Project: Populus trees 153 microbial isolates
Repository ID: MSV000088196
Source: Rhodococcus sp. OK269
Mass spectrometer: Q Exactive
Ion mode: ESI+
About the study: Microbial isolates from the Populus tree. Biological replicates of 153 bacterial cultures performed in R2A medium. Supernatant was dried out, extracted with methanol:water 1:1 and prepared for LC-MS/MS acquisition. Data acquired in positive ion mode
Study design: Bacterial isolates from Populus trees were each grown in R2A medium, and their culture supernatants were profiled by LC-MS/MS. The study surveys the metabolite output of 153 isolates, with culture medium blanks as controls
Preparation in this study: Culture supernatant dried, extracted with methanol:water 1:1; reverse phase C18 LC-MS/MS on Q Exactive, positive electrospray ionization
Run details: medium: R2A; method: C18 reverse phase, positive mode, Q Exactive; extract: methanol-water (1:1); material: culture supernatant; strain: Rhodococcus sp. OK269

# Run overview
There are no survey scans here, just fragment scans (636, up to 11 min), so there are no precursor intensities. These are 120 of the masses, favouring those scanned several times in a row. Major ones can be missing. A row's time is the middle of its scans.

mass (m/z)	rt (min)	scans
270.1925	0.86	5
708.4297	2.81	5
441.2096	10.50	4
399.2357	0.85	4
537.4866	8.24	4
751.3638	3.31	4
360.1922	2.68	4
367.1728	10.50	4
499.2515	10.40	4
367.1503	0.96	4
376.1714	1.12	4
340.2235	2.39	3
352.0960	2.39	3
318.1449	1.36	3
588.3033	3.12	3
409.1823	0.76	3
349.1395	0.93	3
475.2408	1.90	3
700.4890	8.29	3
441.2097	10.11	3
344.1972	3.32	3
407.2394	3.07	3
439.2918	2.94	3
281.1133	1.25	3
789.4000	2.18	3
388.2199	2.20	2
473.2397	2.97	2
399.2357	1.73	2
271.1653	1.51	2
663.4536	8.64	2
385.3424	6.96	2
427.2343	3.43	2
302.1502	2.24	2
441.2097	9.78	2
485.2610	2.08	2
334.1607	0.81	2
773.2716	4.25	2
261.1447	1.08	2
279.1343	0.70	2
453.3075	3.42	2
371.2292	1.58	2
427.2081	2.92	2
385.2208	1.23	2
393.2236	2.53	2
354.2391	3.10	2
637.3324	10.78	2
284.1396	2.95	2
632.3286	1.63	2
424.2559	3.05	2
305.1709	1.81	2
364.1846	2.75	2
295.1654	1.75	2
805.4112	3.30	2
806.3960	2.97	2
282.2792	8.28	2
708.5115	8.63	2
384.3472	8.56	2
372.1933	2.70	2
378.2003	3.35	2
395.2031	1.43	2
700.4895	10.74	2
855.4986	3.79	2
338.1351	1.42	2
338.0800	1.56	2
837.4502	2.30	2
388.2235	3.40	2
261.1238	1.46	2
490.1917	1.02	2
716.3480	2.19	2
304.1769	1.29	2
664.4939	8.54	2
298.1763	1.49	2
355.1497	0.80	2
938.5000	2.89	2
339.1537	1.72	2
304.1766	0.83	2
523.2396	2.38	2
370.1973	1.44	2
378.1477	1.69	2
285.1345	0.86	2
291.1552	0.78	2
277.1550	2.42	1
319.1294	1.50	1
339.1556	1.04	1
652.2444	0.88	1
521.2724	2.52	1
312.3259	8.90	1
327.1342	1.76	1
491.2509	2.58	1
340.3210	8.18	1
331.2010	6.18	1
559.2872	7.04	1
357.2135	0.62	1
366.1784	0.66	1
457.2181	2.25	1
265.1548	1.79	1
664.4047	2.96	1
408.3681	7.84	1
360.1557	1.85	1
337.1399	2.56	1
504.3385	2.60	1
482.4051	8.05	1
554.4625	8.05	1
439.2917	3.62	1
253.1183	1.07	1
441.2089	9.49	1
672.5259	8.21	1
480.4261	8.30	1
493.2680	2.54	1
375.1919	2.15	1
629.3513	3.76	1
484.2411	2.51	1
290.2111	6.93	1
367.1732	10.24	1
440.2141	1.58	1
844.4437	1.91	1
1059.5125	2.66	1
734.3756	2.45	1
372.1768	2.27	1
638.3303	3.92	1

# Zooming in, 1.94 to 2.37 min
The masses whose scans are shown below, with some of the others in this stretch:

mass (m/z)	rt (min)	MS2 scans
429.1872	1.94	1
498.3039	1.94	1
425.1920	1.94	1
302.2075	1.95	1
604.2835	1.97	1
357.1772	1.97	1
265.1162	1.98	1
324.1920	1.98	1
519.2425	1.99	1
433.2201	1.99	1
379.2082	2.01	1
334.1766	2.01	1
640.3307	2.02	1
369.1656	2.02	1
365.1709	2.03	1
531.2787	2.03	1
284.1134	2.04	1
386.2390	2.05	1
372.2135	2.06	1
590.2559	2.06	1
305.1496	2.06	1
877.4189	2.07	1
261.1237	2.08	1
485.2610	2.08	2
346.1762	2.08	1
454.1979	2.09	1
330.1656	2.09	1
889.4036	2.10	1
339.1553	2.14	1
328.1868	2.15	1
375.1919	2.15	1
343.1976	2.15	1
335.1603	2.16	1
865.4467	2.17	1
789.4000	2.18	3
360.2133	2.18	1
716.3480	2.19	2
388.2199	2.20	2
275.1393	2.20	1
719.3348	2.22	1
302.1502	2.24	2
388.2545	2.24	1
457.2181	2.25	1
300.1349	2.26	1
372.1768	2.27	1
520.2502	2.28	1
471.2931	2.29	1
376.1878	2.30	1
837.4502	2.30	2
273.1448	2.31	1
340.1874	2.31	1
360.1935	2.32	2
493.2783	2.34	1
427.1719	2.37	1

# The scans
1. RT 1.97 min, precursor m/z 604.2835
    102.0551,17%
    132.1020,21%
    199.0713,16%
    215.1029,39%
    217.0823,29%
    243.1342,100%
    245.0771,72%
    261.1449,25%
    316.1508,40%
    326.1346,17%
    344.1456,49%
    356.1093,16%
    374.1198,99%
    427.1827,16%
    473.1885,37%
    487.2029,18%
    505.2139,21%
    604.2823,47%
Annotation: Ion C25H42N5O12+, likely [M+H]+ of C25H41N5O12; structure open. Class: Carboxylic acids and derivatives.
Peak formulas, by exact mass: 604.2823 C25H42N5O12+ (precursor) | 505.2139 C20H33N4O11+ (loss of C5H9NO) | 487.2029 C20H31N4O10+ (loss of C5H11NO2) | 473.1885 C19H29N4O10+ (loss of C6H13NO2) | 374.1198 C14H20N3O9+ | 356.1093 C14H18N3O8+ | 344.1456 C14H22N3O7+ | 326.1346 C14H20N3O6+ | 316.1508 C13H22N3O6+ | 261.1449 C11H21N2O5+ | 245.0771 C9H13N2O6+ | 243.1342 C11H19N2O4+ | 217.0823 C8H13N2O5+ | 215.1029 C9H15N2O4+ | 199.0713 C8H11N2O4+ | 132.1020 C6H14NO2+ | 102.0551 C4H8NO2+

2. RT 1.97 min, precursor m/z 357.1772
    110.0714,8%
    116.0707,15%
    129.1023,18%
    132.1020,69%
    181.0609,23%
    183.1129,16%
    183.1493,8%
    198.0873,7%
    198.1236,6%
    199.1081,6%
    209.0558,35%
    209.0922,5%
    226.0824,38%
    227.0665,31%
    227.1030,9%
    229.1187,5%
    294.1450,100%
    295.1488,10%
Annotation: Ion C15H25N4O6+, likely [M+H]+ of C15H24N4O6; structure open.
Peak formulas, by exact mass: 294.1450 C14H20N3O4+ (loss of CH5NO2) | 229.1187 C10H17N2O4+ (loss of C5H8N2O2) | 227.1030 C10H15N2O4+ (loss of C5H10N2O2) | 227.0665 C9H11N2O5+ (loss of C6H14N2O) | 226.0824 C9H12N3O4+ (loss of C6H13NO2) | 209.0922 C10H13N2O3+ (loss of C5H12N2O3) | 209.0558 C9H9N2O4+ (loss of C6H16N2O2) | 199.1081 C9H15N2O3+ (loss of C6H10N2O3) | 198.1236 C9H16N3O2+ (loss of C6H9NO4) | 198.0873 C8H12N3O3+ (loss of C7H13NO3) | 183.1493 C10H19N2O+ (loss of C5H6N2O5) | 183.1129 C9H15N2O2+ (loss of C6H10N2O4) | 181.0609 C8H9N2O3+ (loss of C7H16N2O3) | 132.1020 C6H14NO2+ | 129.1023 C6H13N2O+ | 116.0707 C5H10NO2+ | 110.0714 C5H8N3+

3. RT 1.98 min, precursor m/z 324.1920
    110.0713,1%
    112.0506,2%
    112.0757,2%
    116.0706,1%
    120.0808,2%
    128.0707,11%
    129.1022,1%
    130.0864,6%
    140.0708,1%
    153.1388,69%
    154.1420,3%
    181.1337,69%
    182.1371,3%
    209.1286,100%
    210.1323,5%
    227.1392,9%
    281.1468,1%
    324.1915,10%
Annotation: Ion C16H26N3O4+, likely [M+H]+ of C16H25N3O4; structure open. Class: Carboxylic acids and derivatives.
Peak formulas, by exact mass: 324.1915 C16H26N3O4+ (precursor) | 227.1392 C11H19N2O3+ (loss of C5H7NO) | 209.1286 C11H17N2O2+ (loss of C5H9NO2) | 181.1337 C10H17N2O+ (loss of C6H9NO3) | 153.1388 C9H17N2+ (loss of C7H9NO4) | 130.0864 C6H12NO2+ (loss of C10H14N2O2) | 128.0707 C6H10NO2+ (loss of C10H16N2O2)

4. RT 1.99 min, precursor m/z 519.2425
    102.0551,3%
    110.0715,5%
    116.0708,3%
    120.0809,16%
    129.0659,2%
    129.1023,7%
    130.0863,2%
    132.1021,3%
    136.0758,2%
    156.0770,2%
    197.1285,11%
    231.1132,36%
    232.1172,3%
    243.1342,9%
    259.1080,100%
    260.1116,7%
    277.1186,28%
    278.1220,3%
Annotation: Best ion formula, uncertain: C25H35N4O8+.
Peak formulas, by exact mass: 277.1186 C14H17N2O4+ | 259.1080 C14H15N2O3+ | 243.1342 C11H19N2O4+ | 231.1132 C13H15N2O2+ | 197.1285 C10H17N2O2+ | 129.1023 C6H13N2O+ | 110.0715 C5H8N3+

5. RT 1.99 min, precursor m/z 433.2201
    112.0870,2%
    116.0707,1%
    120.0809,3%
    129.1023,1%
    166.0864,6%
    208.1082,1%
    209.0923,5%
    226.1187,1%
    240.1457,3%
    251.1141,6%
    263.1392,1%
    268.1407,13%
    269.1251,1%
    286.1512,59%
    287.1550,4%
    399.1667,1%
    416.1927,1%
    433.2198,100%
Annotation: Ion C20H29N6O5+, likely [M+H]+ of C20H28N6O5; structure open. Class: Polypeptides.
Possible structures (probability): N=C(N)NCCCC(NC(=O)C1CCC(=O)N1)C(=O)NC(Cc1ccccc1)C(=O)O as [M+H]+ (in silico), p=0.14 | Glu-Arg-Phe, NC(N)=NCCCC(NC(=O)C(N)CCC(=O)O)C(=O)NC(Cc1ccccc1)C(=O)O as [M+H-H2O]+, p=0.04 | not listed, p=0.82
Peak formulas, by exact mass: 433.2198 C20H29N6O5+ (precursor) | 286.1512 C11H20N5O4+ (loss of C9H9NO) | 268.1407 C11H18N5O3+ (loss of C9H11NO2) | 251.1141 C11H15N4O3+ (loss of C9H14N2O2) | 240.1457 C10H18N5O2+ (loss of C10H11NO3) | 209.0923 C10H13N2O3+ | 166.0864 C9H12NO2+

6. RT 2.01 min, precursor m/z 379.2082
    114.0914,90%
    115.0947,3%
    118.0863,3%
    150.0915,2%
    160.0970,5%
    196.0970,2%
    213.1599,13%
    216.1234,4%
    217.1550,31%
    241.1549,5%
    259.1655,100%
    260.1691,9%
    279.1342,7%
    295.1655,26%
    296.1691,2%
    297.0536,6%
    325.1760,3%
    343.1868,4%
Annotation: Ion C16H31N2O8+, likely [M+H]+ of C16H30N2O8; structure open.
Peak formulas, by exact mass: 343.1868 C16H27N2O6+ (loss of 2 H2O) | 295.1655 C15H23N2O4+ | 279.1342 C14H19N2O4+ | 259.1655 C12H23N2O4+ (loss of C4H8O4) | 241.1549 C12H21N2O3+ (loss of C4H10O5) | 217.1550 C10H21N2O3+ (loss of C6H10O5) | 213.1599 C11H21N2O2+ (loss of C5H10O6) | 160.0970 C7H14NO3+ | 114.0914 C6H12NO+

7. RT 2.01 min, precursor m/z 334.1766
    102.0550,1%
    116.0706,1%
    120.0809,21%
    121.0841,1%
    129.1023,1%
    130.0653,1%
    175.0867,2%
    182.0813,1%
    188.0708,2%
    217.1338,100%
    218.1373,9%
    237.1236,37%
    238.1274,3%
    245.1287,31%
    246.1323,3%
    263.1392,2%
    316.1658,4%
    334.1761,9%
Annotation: Tentatively Pro-Phe-Ala, CC(NC(=O)C(Cc1ccccc1)NC(=O)C1CCCN1)C(=O)O or a related isomer (C17H23N3O4, [M+H]+). Class: Polypeptides.
Possible structures for C17H23N3O4 [M+H]+ (probability): Pro-Phe-Ala, CC(NC(=O)C(Cc1ccccc1)NC(=O)C1CCCN1)C(=O)O, p=0.39 | not listed, p=0.61
Peak formulas, by exact mass: 334.1761 C17H24N3O4+ (precursor) | 245.1287 C14H17N2O2+ (loss of C3H7NO2) | 237.1236 C12H17N2O3+ (loss of C5H7NO) | 217.1338 C13H17N2O+ (loss of C4H7NO3)

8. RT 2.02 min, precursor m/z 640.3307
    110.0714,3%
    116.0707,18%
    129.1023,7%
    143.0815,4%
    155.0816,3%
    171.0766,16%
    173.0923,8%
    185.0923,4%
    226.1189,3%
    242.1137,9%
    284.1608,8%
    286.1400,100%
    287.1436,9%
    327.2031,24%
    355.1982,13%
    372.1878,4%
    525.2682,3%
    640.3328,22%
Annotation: Best ion formula, uncertain: C28H46N7O10+.
Peak formulas, by exact mass: 640.3328 C28H46N7O10+ (precursor) | 355.1982 C16H27N4O5+ | 327.2031 C15H27N4O4+ | 286.1400 C12H20N3O5+ | 284.1608 C13H22N3O4+ | 242.1137 C10H16N3O4+ | 185.0923 C8H13N2O3+ | 173.0923 C7H13N2O3+ | 171.0766 C7H11N2O3+ | 129.1023 C6H13N2O+ | 116.0707 C5H10NO2+

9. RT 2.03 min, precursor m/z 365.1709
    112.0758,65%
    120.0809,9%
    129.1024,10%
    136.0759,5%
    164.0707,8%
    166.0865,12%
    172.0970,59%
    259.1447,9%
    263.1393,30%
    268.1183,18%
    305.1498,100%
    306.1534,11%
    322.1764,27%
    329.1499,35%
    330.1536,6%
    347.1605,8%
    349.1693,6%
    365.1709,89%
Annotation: Best ion formula, uncertain: C18H25N2O6+. A better scan would help confirm this.
Peak formulas, by exact mass: 365.1709 C18H25N2O6+ (precursor) | 347.1605 C18H23N2O5+ (loss of H2O) | 329.1499 C18H21N2O4+ (loss of 2 H2O) | 305.1498 C16H21N2O4+ (loss of C2H4O2) | 268.1183 C13H18NO5+ (loss of C5H7NO) | 263.1393 C14H19N2O3+ (loss of C4H6O3) | 259.1447 C15H19N2O2+ (loss of C3H6O4) | 172.0970 C8H14NO3+ (loss of C10H11NO3) | 166.0865 C9H12NO2+ (loss of C9H13NO4) | 164.0707 C9H10NO2+ | 136.0759 C8H10NO+ | 129.1024 C6H13N2O+ | 112.0758 C6H10NO+

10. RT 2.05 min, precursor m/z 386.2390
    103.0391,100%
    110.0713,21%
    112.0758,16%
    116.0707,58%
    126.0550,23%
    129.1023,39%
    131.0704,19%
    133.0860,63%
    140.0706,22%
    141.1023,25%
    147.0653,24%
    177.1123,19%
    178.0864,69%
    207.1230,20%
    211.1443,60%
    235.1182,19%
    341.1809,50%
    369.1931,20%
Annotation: Best ion formula, uncertain: C16H36NO9+. A better scan would help confirm this.
Peak formulas, by exact mass: 341.1809 C14H29O9+ (loss of C2H7N) | 207.1230 C9H19O5+ (loss of C7H17NO4) | 178.0864 C10H12NO2+ | 177.1123 C8H17O4+ | 147.0653 C6H11O4+ | 133.0860 C6H13O3+ | 131.0704 C6H11O3+ | 103.0391 C4H7O3+

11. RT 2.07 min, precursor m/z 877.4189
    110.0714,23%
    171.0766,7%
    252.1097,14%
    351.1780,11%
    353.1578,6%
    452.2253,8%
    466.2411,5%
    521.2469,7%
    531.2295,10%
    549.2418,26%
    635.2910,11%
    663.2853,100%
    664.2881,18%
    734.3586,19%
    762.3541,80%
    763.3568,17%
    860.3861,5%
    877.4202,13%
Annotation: Best ion formula, uncertain: C37H57N12O13+.
Peak formulas, by exact mass: 877.4202 C37H57N12O13+ (precursor) | 252.1097 C10H14N5O3+ | 171.0766 C7H11N2O3+ | 110.0714 C5H8N3+

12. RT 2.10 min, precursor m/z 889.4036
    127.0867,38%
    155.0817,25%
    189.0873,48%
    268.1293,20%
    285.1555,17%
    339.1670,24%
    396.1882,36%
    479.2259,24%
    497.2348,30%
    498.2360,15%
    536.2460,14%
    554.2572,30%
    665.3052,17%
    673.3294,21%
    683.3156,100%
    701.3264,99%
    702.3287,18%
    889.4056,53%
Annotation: Low-mass fragments fit 155.0817 C7H11N2O2+, 127.0867 C6H11N2O+.

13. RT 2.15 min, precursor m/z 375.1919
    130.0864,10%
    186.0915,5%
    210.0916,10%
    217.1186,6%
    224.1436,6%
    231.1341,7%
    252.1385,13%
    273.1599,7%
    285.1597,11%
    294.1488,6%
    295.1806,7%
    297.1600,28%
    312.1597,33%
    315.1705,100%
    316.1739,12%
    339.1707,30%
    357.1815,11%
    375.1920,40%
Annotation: Ion C20H27N2O5+, likely [M+H]+ of C20H26N2O5; structure open.
Peak formulas, by exact mass: 375.1920 C20H27N2O5+ (precursor) | 357.1815 C20H25N2O4+ (loss of H2O) | 339.1707 C20H23N2O3+ (loss of 2 H2O) | 315.1705 C18H23N2O3+ (loss of C2H4O2) | 312.1597 C19H22NO3+ (loss of CH5NO2) | 297.1600 C18H21N2O2+ (loss of C2H6O3) | 295.1806 C19H23N2O+ (loss of CH4O4) | 294.1488 C19H20NO2+ | 285.1597 C17H21N2O2+ (loss of C3H6O3) | 273.1599 C16H21N2O2+ (loss of C4H6O3) | 252.1385 C17H18NO+ (loss of C3H9NO4) | 231.1341 C10H19N2O4+ (loss of C10H8O) | 224.1436 C16H18N+ (loss of C4H9NO5) | 217.1186 C9H17N2O4+ (loss of C11H10O) | 210.0916 C14H12NO+ (loss of C6H15NO4) | 186.0915 C12H12NO+ (loss of C8H15NO4) | 130.0864 C6H12NO2+

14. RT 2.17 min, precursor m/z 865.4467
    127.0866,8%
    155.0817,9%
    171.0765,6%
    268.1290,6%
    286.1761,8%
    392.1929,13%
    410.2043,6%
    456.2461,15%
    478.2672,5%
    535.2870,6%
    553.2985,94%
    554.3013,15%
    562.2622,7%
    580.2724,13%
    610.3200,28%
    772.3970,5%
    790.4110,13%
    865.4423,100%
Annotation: Low-mass fragments fit 171.0765 C7H11N2O3+, 155.0817 C7H11N2O2+, 127.0866 C6H11N2O+.

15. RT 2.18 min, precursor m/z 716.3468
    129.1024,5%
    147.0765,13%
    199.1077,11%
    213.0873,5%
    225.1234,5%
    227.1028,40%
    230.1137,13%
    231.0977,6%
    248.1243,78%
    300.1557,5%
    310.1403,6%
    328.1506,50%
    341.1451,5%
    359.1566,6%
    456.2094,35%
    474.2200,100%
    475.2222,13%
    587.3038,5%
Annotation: Best ion formula, uncertain: C30H50N7O13+.
Peak formulas, by exact mass: 587.3038 C25H43N6O10+ (loss of C5H7NO3) | 359.1566 C14H23N4O7+ | 328.1506 C14H22N3O6+ | 300.1557 C13H22N3O5+ | 248.1243 C9H18N3O5+ | 231.0977 C9H15N2O5+ | 230.1137 C9H16N3O4+ | 227.1028 C10H15N2O4+ | 225.1234 C11H17N2O3+ | 213.0873 C9H13N2O4+ | 199.1077 C9H15N2O3+ | 147.0765 C5H11N2O3+ | 129.1024 C6H13N2O+

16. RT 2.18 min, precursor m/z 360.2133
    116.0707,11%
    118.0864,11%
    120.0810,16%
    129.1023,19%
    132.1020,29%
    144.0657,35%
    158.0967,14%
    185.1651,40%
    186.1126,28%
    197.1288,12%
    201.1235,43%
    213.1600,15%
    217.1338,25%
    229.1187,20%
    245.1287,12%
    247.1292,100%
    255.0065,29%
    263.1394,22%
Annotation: Best ion formula, uncertain: C16H30N3O6+.
Possible structures for C16H29N3O6 [M+H]+ (probability): Ile-Glu-Val, CCC(C)C(N)C(=O)NC(CCC(=O)O)C(=O)NC(C(=O)O)C(C)C, p=0.14 | Leu-Asp-Leu, CC(C)CC(N)C(=O)NC(CC(=O)O)C(=O)NC(CC(C)C)C(=O)O, p=0.08 | Ile-Asp-Ile, CCC(C)C(N)C(=O)NC(CC(=O)O)C(=O)NC(C(=O)O)C(C)CC, p=0.06 | Ile-Asp-Leu, CCC(C)C(N)C(=O)NC(CC(=O)O)C(=O)NC(CC(C)C)C(=O)O, p=0.04 | not listed, p=0.68
Peak formulas, by exact mass: 263.1394 C14H19N2O3+ | 247.1292 C10H19N2O5+ (loss of C6H11NO) | 245.1287 C14H17N2O2+ | 229.1187 C10H17N2O4+ (loss of C6H13NO2) | 217.1338 C13H17N2O+ | 213.1600 C11H21N2O2+ (loss of C5H9NO4) | 201.1235 C9H17N2O3+ (loss of C7H13NO3) | 197.1288 C10H17N2O2+ (loss of C6H13NO4) | 186.1126 C9H16NO3+ (loss of C7H14N2O3) | 185.1651 C10H21N2O+ (loss of C6H9NO5) | 158.0967 C11H12N+ | 144.0657 C6H10NO3+ | 132.1020 C6H14NO2+ | 129.1023 C6H13N2O+ | 118.0864 C5H12NO2+ | 116.0707 C5H10NO2+

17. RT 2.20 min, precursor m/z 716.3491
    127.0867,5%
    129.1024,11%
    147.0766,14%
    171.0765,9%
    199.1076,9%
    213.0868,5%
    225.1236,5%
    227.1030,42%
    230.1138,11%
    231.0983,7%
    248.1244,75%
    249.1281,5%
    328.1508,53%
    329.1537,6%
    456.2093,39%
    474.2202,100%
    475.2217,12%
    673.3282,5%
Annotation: Best ion formula, uncertain: C30H50N7O13+.
Peak formulas, by exact mass: 248.1244 C9H18N3O5+ | 230.1138 C9H16N3O4+ | 227.1030 C10H15N2O4+ | 225.1236 C11H17N2O3+ | 213.0868 C9H13N2O4+ | 199.1076 C9H15N2O3+ | 171.0765 C7H11N2O3+ | 147.0766 C5H11N2O3+ | 129.1024 C6H13N2O+ | 127.0867 C6H11N2O+

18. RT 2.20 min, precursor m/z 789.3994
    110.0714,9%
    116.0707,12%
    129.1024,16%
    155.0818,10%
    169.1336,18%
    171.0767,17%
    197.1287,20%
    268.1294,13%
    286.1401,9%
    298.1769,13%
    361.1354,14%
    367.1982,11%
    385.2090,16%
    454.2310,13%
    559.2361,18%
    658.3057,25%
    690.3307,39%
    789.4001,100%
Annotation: Best ion formula, uncertain: C33H57N8O14+.
Peak formulas, by exact mass: 789.4001 C33H57N8O14+ (precursor) | 690.3307 C28H48N7O13+ (loss of C5H9NO) | 559.2361 C22H35N6O11+ | 454.2310 C20H32N5O7+ | 286.1401 C12H20N3O5+ | 268.1294 C12H18N3O4+ | 197.1287 C10H17N2O2+ | 171.0767 C7H11N2O3+ | 169.1336 C9H17N2O+ | 155.0818 C7H11N2O2+ | 129.1024 C6H13N2O+ | 116.0707 C5H10NO2+ | 110.0714 C5H8N3+

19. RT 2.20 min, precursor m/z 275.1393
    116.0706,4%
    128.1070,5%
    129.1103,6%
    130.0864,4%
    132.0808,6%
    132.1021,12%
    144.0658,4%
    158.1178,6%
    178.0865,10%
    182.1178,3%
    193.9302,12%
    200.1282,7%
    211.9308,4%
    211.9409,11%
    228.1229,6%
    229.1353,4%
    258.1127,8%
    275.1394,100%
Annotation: Best ion formula, uncertain: C15H19N2O3+.
Peak formulas, by exact mass: 275.1394 C15H19N2O3+ (precursor) | 258.1127 C15H16NO3+ (loss of NH3) | 182.1178 C10H16NO2+ (loss of C5H3NO) | 178.0865 C10H12NO2+ (loss of C5H7NO) | 144.0658 C6H10NO3+ (loss of C9H9N) | 132.1021 C6H14NO2+ (loss of C9H5NO) | 132.0808 C9H10N+ (loss of C6H9NO3) | 130.0864 C6H12NO2+ (loss of C9H7NO) | 128.1070 C7H14NO+ (loss of C8H5NO2) | 116.0706 C5H10NO2+ (loss of C10H9NO)

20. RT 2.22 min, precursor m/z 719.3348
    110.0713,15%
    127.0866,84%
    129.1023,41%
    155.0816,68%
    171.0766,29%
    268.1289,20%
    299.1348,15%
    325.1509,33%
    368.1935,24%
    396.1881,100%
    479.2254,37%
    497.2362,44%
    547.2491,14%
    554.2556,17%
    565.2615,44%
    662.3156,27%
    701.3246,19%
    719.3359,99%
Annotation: Ion C32H47N8O11+, likely [M+H]+ of C32H46N8O11; structure open. A better scan would help confirm this.
Possible structures for C32H46N8O11 [M+H]+ (probability): CC(C)C(NC(=O)C(CC(=O)O)NC(=O)C1CCCN1C(=O)C(CC(N)=O)NC(=O)C(N)Cc1ccccc1)C(=O)NC(CCC(N)=O)C(=O)O (in silico), p=0.12 | not listed, p=0.88
Peak formulas, by exact mass: 719.3359 C32H47N8O11+ (precursor) | 701.3246 C32H45N8O10+ (loss of H2O) | 662.3156 C30H44N7O10+ (loss of C2H3NO) | 565.2615 C25H37N6O9+ (loss of C7H10N2O2) | 554.2556 C23H36N7O9+ (loss of C9H11NO2) | 497.2362 C21H33N6O8+ | 368.1935 C16H26N5O5+ | 325.1509 C14H21N4O5+ | 268.1289 C12H18N3O4+ | 171.0766 C7H11N2O3+ | 155.0816 C7H11N2O2+ | 129.1023 C6H13N2O+ | 127.0866 C6H11N2O+ | 110.0713 C5H8N3+

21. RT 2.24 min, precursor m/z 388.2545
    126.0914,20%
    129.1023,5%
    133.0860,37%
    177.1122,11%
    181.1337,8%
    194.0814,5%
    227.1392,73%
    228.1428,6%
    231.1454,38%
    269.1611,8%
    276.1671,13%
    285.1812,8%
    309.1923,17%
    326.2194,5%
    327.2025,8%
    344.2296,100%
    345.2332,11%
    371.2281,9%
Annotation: Best ion formula, uncertain: C16H38NO9+. A better scan would help confirm this.

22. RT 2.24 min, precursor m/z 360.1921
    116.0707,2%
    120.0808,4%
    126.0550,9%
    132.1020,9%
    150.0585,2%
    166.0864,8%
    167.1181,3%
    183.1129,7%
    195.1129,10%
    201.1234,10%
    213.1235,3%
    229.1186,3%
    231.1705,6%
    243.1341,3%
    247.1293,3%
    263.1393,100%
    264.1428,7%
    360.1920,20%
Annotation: Tentatively Pro-Pro-Phe, O=C(O)C(Cc1ccccc1)NC(=O)C1CCCN1C(=O)C1CCCN1 or a related isomer (C19H25N3O4, [M+H]+). Class: Polypeptides.
Peak formulas, by exact mass: 360.1920 C19H26N3O4+ (precursor) | 263.1393 C14H19N2O3+ (loss of C5H7NO) | 201.1234 C9H17N2O3+ (loss of C10H9NO) | 195.1129 C10H15N2O2+ (loss of C9H11NO2) | 183.1129 C9H15N2O2+ (loss of C10H11NO2) | 166.0864 C9H12NO2+ (loss of C10H14N2O2) | 132.1020 C6H14NO2+ | 126.0550 C6H8NO2+

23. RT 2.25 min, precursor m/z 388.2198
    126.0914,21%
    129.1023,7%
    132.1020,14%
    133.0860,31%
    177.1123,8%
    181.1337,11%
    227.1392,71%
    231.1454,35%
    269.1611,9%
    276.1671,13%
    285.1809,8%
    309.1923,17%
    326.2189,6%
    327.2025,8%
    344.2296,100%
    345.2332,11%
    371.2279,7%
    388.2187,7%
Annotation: Precursor loses CO2 to 344.2296. Low-mass fragments fit 133.0860 C6H13O3+, 132.1020 C6H14NO2+, 129.1023 C6H13N2O+, 126.0914 C7H12NO+.

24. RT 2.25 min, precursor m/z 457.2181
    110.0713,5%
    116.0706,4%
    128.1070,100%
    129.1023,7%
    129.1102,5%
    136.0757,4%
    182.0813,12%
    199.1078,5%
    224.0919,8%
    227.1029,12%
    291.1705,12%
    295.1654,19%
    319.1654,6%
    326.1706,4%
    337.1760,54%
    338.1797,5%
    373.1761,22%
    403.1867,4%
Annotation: Best ion formula, uncertain: C21H33N2O9+.
Peak formulas, by exact mass: 373.1761 C20H25N2O5+ | 337.1760 C17H25N2O5+ (loss of C4H8O4) | 319.1654 C17H23N2O4+ (loss of C4H10O5) | 295.1654 C15H23N2O4+ (loss of C6H10O5) | 291.1705 C16H23N2O3+ (loss of C5H10O6) | 227.1029 C10H15N2O4+ | 224.0919 C11H14NO4+ | 199.1078 C9H15N2O3+ | 182.0813 C9H12NO3+ | 129.1023 C6H13N2O+ | 128.1070 C7H14NO+ | 116.0706 C5H10NO2+

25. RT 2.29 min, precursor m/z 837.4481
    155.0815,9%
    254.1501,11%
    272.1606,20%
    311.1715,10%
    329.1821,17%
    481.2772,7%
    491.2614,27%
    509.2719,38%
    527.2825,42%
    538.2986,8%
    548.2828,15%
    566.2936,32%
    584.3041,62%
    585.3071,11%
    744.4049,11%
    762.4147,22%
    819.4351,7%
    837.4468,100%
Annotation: Precursor loses C2H5NO2 to 762.4147. Low-mass fragments fit 155.0815 C7H11N2O2+.

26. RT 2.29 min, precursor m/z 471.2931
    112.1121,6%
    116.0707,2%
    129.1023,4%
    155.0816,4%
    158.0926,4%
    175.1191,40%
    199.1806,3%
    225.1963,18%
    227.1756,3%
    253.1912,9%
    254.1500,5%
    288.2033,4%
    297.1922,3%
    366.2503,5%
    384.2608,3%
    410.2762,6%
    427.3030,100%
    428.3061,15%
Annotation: Precursor loses CO2 to 427.3030. Low-mass fragments fit 112.1121 C7H14N+.

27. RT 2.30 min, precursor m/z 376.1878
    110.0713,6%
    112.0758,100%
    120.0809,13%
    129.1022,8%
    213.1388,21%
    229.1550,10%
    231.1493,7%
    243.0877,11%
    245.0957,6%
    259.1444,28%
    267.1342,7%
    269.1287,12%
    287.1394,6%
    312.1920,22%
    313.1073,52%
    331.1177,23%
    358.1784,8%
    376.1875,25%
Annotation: Low-mass fragments fit 129.1022 C6H13N2O+, 112.0758 C6H10NO+, 110.0713 C5H8N3+.

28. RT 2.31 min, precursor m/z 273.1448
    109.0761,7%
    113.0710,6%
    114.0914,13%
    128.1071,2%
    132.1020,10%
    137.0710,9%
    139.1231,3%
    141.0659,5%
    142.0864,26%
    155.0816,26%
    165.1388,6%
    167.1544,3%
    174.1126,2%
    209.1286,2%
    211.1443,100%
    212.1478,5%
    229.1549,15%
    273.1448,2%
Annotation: Ion C12H21N2O5+, likely [M+H]+ of C12H20N2O5; structure open. Class: Carboxylic acids and derivatives.
Peak formulas, by exact mass: 273.1448 C12H21N2O5+ (precursor) | 229.1549 C11H21N2O3+ (loss of CO2) | 211.1443 C11H19N2O2+ (loss of CH2O3) | 165.1388 C10H17N2+ (loss of C2H4O5) | 155.0816 C7H11N2O2+ (loss of C5H10O3) | 142.0864 C7H12NO2+ (loss of C5H9NO3) | 141.0659 C6H9N2O2+ (loss of C6H12O3) | 137.0710 C7H9N2O+ (loss of C5H12O4) | 132.1020 C6H14NO2+ (loss of C6H7NO3) | 114.0914 C6H12NO+ (loss of C6H9NO4) | 113.0710 C5H9N2O+ (loss of C7H12O4) | 109.0761 C6H9N2+ (loss of C6H12O5)

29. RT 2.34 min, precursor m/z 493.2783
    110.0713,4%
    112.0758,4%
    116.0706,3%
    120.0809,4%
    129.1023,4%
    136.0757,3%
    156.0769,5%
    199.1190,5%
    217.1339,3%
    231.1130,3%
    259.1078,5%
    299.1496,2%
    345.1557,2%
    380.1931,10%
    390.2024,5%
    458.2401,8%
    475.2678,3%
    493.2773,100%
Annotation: Ion C23H37N6O6+, likely [M+H]+ of C23H36N6O6; structure open.
Peak formulas, by exact mass: 493.2773 C23H37N6O6+ (precursor) | 475.2678 C23H35N6O5+ (loss of H2O) | 458.2401 C23H32N5O5+ (loss of H2O + NH3) | 390.2024 C20H28N3O5+ (loss of C3H9N3O) | 380.1931 C17H26N5O5+ (loss of C6H11NO) | 345.1557 C17H21N4O4+ (loss of C6H16N2O2) | 259.1078 C14H15N2O3+ | 231.1130 C13H15N2O2+ | 217.1339 C13H17N2O+ | 199.1190 C8H15N4O2+ | 156.0769 C6H10N3O2+ | 136.0757 C8H10NO+ | 129.1023 C6H13N2O+ | 116.0706 C5H10NO2+ | 112.0758 C6H10NO+ | 110.0713 C5H8N3+

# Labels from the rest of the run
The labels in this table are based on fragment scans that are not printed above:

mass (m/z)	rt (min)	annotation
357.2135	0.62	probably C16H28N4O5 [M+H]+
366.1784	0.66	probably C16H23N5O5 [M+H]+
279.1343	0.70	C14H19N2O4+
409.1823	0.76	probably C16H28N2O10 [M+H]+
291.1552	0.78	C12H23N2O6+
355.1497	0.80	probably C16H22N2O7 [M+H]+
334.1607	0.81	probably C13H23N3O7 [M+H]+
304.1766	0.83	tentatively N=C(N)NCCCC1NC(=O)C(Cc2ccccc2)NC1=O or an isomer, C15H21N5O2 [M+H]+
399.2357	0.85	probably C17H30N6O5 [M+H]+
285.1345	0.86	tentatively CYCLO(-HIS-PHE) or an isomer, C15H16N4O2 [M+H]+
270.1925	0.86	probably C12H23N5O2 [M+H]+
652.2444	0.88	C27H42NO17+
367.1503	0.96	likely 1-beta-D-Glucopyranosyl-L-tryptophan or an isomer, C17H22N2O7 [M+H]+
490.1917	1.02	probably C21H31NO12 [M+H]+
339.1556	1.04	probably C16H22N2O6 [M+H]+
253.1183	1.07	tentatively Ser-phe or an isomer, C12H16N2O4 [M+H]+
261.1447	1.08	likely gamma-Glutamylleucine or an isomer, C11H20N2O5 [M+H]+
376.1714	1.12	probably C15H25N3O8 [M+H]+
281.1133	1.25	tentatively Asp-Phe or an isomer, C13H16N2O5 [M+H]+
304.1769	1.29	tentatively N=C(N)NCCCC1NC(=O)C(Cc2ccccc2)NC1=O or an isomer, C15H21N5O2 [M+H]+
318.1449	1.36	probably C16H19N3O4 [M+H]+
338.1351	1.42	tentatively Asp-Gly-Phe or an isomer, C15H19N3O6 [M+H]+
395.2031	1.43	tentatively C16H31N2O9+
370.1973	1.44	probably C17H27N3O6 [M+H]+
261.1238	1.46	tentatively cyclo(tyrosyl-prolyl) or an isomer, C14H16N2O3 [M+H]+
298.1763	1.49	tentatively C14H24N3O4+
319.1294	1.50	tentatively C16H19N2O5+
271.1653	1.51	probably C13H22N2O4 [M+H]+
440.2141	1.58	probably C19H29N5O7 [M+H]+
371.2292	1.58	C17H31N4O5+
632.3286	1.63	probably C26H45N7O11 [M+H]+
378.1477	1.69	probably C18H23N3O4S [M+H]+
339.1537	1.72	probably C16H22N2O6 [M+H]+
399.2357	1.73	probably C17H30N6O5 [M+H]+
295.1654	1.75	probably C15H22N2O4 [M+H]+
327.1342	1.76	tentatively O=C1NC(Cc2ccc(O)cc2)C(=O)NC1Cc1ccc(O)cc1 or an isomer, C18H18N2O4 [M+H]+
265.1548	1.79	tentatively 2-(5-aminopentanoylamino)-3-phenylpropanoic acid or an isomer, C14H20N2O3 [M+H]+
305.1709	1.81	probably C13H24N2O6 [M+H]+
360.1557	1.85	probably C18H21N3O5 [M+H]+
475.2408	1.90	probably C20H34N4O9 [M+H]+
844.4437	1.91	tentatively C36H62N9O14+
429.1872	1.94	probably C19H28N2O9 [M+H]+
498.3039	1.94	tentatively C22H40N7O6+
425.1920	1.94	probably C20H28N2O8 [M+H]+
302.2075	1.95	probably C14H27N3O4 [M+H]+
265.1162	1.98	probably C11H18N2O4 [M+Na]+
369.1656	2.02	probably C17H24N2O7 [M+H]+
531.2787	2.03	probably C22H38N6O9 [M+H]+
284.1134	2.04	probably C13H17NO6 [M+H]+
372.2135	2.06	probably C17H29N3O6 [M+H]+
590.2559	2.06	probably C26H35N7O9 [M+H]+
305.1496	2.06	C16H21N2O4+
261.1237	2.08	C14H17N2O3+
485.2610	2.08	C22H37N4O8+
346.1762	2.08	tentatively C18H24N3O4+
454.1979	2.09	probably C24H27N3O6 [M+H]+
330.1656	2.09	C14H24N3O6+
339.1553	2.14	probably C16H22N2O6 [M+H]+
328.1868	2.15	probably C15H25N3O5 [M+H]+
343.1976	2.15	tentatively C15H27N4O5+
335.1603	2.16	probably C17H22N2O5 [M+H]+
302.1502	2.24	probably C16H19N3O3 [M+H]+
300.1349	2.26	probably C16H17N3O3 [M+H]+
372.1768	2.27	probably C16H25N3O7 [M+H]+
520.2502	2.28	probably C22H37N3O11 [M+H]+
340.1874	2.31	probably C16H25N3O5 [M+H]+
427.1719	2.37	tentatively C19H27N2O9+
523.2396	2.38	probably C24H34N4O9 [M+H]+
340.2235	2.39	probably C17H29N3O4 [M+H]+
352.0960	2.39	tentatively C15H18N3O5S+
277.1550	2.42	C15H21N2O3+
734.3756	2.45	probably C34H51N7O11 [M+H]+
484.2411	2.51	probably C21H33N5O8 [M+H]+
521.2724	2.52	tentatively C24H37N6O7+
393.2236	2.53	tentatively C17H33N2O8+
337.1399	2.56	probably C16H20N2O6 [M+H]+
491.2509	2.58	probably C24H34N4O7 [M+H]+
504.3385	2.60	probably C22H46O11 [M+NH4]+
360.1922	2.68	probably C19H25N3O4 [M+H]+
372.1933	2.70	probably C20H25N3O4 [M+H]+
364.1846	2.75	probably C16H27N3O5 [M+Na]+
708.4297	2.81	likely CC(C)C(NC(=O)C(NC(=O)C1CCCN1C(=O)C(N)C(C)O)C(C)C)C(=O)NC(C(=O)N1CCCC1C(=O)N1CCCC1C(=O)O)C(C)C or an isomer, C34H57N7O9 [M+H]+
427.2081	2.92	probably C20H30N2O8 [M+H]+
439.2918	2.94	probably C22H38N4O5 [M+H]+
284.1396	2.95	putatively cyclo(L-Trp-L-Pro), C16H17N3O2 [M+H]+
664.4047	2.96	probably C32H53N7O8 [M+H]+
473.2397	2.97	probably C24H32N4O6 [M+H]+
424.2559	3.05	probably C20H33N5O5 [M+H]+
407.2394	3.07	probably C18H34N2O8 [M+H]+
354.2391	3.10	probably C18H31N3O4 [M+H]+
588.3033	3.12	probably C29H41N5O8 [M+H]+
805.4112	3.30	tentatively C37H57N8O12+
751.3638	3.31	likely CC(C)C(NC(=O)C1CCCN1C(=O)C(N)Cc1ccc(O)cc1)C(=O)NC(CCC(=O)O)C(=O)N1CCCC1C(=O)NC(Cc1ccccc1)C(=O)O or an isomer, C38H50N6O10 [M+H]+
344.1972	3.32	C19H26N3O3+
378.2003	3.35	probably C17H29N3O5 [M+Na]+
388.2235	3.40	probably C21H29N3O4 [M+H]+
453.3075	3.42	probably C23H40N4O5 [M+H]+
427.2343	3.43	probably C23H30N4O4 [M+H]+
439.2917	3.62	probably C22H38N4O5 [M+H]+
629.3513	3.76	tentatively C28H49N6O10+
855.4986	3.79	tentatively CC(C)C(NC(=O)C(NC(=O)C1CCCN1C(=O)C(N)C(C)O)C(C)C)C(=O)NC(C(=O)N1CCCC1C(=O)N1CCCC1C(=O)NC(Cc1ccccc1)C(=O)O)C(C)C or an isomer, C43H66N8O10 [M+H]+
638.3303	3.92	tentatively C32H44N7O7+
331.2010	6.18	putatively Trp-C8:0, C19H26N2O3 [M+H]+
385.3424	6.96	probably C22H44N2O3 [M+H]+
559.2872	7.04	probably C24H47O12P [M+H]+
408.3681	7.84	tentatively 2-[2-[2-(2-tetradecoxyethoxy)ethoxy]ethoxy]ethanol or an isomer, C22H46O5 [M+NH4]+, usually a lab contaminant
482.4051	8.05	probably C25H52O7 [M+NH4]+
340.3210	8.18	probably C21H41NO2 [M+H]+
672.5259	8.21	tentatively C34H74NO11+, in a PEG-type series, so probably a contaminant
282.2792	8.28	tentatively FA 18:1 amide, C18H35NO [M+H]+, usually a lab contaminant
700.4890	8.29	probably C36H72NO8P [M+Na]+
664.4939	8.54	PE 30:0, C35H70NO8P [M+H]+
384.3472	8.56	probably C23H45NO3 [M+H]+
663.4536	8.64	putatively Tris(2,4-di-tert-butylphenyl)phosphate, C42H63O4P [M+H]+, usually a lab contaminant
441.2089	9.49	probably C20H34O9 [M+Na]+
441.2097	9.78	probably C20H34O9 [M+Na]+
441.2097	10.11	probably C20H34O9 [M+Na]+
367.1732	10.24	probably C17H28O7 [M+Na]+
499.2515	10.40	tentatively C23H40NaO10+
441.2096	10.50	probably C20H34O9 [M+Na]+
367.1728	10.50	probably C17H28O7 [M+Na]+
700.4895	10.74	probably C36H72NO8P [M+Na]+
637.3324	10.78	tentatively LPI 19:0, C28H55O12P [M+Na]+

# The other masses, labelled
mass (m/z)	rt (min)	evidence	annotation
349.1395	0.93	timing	probably [M+H-H2O]+ of the molecule that gives 367.1503 (likely 1-beta-D-Glucopyranosyl-L-tryptophan or an isomer)
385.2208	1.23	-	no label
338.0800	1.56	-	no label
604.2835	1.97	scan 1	probably C25H41N5O12 [M+H]+
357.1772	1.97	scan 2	probably C15H24N4O6 [M+H]+
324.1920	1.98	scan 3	probably C16H25N3O4 [M+H]+
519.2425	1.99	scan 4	tentatively C25H35N4O8+
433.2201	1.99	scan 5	probably C20H28N6O5 [M+H]+
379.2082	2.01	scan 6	probably C16H30N2O8 [M+H]+
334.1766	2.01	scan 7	tentatively Pro-Phe-Ala or an isomer, C17H23N3O4 [M+H]+
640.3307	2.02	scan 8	tentatively C28H46N7O10+
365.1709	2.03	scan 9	tentatively C18H25N2O6+
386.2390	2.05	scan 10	tentatively C16H36NO9+
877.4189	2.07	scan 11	tentatively C37H57N12O13+
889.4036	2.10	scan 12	no label
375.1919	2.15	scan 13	probably C20H26N2O5 [M+H]+
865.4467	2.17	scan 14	no label
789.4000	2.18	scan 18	tentatively C33H57N8O14+
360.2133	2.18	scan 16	tentatively C16H30N3O6+
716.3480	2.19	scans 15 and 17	tentatively C30H50N7O13+
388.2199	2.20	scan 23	no label
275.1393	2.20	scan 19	tentatively C15H19N2O3+
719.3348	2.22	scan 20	probably C32H46N8O11 [M+H]+
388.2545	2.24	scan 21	tentatively C16H38NO9+
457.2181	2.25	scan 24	tentatively C21H33N2O9+
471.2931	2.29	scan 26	no label
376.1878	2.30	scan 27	no label
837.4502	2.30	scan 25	no label
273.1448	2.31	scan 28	probably C12H20N2O5 [M+H]+
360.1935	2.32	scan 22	tentatively Pro-Pro-Phe or an isomer, C19H25N3O4 [M+H]+
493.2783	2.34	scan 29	probably C23H36N6O6 [M+H]+
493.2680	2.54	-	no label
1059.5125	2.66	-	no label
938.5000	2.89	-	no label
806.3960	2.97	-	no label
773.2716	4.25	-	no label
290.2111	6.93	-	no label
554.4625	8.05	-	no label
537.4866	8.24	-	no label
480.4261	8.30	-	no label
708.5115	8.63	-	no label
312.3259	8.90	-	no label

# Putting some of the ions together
- At 0.96 min, 2 masses probably come from one molecule, likely 1-beta-D-Glucopyranosyl-L-tryptophan or an isomer (C17H22N2O7): 367.1503 [M+H]+ and 349.1395 [M+H-H2O]+.